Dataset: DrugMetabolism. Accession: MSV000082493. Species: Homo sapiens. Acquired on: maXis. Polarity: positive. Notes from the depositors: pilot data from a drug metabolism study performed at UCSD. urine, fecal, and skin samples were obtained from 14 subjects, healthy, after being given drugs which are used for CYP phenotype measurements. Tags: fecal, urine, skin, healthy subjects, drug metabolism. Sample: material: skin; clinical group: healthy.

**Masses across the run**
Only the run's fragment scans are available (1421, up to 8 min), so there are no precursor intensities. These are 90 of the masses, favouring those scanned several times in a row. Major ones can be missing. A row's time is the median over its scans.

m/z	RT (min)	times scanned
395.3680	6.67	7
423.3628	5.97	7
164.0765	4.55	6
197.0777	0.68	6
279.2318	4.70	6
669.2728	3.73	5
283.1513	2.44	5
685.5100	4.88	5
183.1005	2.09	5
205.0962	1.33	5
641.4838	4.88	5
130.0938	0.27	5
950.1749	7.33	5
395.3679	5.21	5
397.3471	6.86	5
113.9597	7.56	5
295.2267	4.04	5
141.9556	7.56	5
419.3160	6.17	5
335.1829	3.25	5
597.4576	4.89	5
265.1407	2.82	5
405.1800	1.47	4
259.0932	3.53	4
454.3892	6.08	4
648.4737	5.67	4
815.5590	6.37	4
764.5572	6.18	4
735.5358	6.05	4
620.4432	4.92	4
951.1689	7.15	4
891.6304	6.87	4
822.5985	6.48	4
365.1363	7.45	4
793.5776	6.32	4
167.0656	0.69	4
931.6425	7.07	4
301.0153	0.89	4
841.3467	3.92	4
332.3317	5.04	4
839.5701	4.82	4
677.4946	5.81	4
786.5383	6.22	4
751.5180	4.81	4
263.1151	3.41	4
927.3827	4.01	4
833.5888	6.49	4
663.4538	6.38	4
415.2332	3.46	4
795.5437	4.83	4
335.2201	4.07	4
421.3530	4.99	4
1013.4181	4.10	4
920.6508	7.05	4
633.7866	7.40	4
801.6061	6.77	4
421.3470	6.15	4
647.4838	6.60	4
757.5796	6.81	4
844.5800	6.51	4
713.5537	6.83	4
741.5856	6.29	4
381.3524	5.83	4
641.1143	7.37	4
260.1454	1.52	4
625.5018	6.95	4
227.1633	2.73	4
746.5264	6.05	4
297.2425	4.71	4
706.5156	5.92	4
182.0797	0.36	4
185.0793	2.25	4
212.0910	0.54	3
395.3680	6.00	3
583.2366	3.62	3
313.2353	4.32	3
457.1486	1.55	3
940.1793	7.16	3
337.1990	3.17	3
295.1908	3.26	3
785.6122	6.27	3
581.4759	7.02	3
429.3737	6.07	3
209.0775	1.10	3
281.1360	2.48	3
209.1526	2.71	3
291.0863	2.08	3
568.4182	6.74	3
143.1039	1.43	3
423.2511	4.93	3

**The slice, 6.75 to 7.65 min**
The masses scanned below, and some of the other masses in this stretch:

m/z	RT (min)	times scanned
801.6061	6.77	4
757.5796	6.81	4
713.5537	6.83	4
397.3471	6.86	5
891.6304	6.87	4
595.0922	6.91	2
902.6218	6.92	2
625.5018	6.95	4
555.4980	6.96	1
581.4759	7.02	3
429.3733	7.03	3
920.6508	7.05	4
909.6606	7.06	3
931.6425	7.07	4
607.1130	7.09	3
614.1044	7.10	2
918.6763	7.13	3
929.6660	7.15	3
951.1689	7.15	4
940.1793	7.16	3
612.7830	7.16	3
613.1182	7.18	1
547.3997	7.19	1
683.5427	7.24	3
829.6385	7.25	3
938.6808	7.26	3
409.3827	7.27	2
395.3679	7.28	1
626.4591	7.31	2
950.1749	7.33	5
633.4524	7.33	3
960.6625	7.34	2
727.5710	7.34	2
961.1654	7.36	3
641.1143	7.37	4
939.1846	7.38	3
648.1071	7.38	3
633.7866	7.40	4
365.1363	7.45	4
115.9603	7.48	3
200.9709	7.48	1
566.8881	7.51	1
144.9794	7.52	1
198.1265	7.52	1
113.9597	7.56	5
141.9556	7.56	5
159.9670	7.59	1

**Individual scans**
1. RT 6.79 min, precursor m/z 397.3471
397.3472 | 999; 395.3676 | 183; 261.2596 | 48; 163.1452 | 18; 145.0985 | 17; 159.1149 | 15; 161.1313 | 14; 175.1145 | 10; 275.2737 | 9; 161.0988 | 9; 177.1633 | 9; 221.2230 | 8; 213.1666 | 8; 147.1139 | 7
The ion is C28H45O+. This scan alone may not settle the call.

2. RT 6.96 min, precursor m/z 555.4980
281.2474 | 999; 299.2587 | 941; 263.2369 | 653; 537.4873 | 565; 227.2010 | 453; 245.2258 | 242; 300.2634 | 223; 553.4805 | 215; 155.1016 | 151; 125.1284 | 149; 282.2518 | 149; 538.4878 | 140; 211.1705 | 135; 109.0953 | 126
Tentative composition C34H67O5+.
Assigned peaks:
  537.4873 = C34H65O4+ loss of H2O
  299.2587 = C18H35O3+
  281.2474 = C18H33O2+
  263.2369 = C18H31O+
  245.2258 = C18H29+
  227.2010 = C14H27O2+
  211.1705 = C13H23O2+

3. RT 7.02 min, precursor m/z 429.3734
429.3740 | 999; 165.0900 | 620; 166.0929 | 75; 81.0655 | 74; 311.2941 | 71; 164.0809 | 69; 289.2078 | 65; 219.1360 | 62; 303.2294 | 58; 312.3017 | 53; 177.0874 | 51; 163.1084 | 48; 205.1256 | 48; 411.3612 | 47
The ion is C29H49O2+.
Assigned peaks:
  429.3740 = precursor
  411.3612 = C29H47O+ loss of H2O
  311.2941 = C20H39O2+
  303.2294 = C20H31O2+
  219.1360 = C14H19O2+
  165.0900 = C10H13O2+

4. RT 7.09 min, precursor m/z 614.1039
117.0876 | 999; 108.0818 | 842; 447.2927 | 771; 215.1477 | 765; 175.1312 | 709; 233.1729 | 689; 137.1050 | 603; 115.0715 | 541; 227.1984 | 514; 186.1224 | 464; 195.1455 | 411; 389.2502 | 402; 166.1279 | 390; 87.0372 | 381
Low-mass fragments fit 108.0818 C7H10N+. No formula scored well. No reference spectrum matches.

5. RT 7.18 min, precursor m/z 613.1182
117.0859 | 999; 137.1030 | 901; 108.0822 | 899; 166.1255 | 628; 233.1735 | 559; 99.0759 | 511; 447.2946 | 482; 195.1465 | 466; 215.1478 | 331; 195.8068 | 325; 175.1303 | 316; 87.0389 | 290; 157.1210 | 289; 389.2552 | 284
Likely siloxane background ion. This scan alone may not settle the call.

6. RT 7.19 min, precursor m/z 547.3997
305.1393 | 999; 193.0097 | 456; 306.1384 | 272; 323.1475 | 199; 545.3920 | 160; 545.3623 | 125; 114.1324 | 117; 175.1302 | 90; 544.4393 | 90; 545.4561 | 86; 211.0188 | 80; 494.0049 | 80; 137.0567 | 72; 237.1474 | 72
[M+H]+ of C33H54O6; a weak lead is Tris(2-ethylhexyl)trimellitate, CCCCC(CC)COC(=O)c1ccc(C(=O)OCC(CC)CCCC)c(C(=O)OCC(CC)CCCC)c1 or something close to it.
Candidates for C33H54O6 [M+H]+, with the chance of each:
  Tris(2-ethylhexyl)trimellitate, CCCCC(CC)COC(=O)c1ccc(C(=O)OCC(CC)CCCC)c(C(=O)OCC(CC)CCCC)c1 22%
  trioctyl benzene-1,2,4-tricarboxylate, CCCCCCCCOC(=O)c1ccc(C(=O)OCCCCCCCC)c(C(=O)OCCCCCCCC)c1 16%
  other 62%
Assigned peaks:
  323.1475 = C17H23O6+
  305.1393 = C17H21O5+
  237.1474 = C14H21O3+
  175.1302 = C9H19O3+

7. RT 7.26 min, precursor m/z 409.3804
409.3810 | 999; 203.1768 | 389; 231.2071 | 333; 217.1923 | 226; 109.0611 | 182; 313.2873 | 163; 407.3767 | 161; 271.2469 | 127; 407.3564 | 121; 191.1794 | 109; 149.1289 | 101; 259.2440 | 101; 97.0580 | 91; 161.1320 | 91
Tentative composition C30H49+. This scan alone may not settle the call.

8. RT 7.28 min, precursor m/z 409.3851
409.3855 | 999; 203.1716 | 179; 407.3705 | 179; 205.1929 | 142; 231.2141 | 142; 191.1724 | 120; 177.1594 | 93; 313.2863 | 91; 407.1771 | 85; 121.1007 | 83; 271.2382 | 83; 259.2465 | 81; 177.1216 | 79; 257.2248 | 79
Tentative composition C30H49+. This scan alone may not settle the call.

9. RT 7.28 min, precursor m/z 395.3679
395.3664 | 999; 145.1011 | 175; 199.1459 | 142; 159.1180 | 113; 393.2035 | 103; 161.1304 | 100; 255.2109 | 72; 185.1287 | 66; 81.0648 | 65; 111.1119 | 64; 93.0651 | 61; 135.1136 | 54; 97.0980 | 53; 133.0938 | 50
Tentative composition C29H47+.

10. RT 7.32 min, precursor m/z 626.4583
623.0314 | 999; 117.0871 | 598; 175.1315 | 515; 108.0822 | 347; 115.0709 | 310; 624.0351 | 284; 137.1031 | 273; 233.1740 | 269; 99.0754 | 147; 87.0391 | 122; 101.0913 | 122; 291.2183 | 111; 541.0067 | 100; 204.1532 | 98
No formula scored well. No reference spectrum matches.

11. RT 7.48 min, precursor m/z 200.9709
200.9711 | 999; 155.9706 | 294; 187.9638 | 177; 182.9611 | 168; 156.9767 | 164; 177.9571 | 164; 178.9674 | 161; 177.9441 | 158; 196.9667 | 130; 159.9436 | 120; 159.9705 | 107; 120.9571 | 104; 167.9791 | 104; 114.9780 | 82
Likely inorganic or metal-containing ion. This scan alone may not settle the call.

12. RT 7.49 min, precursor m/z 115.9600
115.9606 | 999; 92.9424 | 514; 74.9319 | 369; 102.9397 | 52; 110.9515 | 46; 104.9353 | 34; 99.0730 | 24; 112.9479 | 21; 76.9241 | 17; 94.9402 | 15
Likely inorganic or metal-containing ion.

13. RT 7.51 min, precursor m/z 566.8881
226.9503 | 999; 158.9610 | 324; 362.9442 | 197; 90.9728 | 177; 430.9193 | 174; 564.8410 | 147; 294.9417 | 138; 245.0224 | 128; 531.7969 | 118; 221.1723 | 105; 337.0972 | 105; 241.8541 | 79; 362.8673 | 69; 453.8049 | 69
Likely salt cluster ion. This scan alone may not settle the call.

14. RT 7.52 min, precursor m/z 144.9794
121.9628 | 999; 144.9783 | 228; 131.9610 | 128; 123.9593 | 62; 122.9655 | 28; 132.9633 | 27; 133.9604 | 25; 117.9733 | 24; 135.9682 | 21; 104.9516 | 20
Likely inorganic or metal-containing ion. This scan alone may not settle the call.

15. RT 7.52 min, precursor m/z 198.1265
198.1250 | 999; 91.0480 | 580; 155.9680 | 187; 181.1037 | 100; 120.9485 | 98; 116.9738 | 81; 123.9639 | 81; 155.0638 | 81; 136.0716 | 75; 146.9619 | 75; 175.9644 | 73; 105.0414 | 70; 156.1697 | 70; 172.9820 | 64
The ion is C14H16N+. This scan alone may not settle the call.

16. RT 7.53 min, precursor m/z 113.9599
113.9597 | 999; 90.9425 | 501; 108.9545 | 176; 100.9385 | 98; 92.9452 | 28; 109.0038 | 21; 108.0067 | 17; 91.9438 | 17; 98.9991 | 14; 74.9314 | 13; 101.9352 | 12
Likely inorganic or metal-containing ion. This scan alone may not settle the call.

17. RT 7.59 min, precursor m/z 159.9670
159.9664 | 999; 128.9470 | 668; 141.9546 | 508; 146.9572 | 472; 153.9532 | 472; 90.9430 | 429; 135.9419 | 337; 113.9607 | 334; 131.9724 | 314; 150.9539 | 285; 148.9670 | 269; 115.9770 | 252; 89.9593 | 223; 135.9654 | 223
Likely inorganic or metal-containing ion. This scan alone may not settle the call.

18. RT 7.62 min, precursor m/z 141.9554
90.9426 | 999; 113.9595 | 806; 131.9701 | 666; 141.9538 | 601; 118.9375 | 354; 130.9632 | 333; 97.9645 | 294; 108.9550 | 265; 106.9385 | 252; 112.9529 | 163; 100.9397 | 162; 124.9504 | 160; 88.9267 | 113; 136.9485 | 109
Likely inorganic or metal-containing ion.

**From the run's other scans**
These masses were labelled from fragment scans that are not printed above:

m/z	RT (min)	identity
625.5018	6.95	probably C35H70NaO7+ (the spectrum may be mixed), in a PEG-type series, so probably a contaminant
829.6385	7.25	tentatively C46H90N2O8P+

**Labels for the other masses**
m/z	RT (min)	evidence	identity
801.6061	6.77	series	likely an ethoxylated polymer, one of a series 44.026 Da apart in neutral mass
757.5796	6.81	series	likely an ethoxylated polymer, one of a series 44.026 Da apart in neutral mass
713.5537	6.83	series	likely an ethoxylated polymer, one of a series 44.026 Da apart in neutral mass
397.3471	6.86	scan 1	probably C28H45O+
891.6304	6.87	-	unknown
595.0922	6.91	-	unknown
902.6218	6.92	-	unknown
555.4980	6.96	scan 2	tentatively C34H67O5+
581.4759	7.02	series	likely an ethoxylated polymer, one of a series 44.026 Da apart in neutral mass
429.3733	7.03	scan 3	C29H49O2+
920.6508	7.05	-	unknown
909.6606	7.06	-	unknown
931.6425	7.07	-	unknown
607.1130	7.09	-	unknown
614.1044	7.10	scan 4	unknown
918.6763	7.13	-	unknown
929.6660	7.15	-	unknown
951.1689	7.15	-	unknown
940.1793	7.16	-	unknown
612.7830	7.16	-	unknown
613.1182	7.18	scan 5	probably a siloxane background ion
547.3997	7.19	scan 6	tentatively Tris(2-ethylhexyl)trimellitate or an isomer, C33H54O6 [M+H]+, usually a lab contaminant
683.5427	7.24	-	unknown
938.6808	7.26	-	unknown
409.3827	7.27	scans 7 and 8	tentatively C30H49+
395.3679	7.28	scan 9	tentatively C29H47+
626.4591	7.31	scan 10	unknown
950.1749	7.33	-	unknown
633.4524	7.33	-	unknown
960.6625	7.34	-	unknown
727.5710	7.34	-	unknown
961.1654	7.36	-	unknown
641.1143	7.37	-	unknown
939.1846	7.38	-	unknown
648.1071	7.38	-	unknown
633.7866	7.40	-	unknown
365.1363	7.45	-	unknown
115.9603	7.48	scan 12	probably an inorganic or metal-containing ion
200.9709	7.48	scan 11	probably an inorganic or metal-containing ion
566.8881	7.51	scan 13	probably a salt cluster ion
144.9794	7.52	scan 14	probably an inorganic or metal-containing ion
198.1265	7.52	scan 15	probably C14H16N+
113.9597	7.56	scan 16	probably an inorganic or metal-containing ion
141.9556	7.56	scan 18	probably an inorganic or metal-containing ion
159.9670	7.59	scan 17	probably an inorganic or metal-containing ion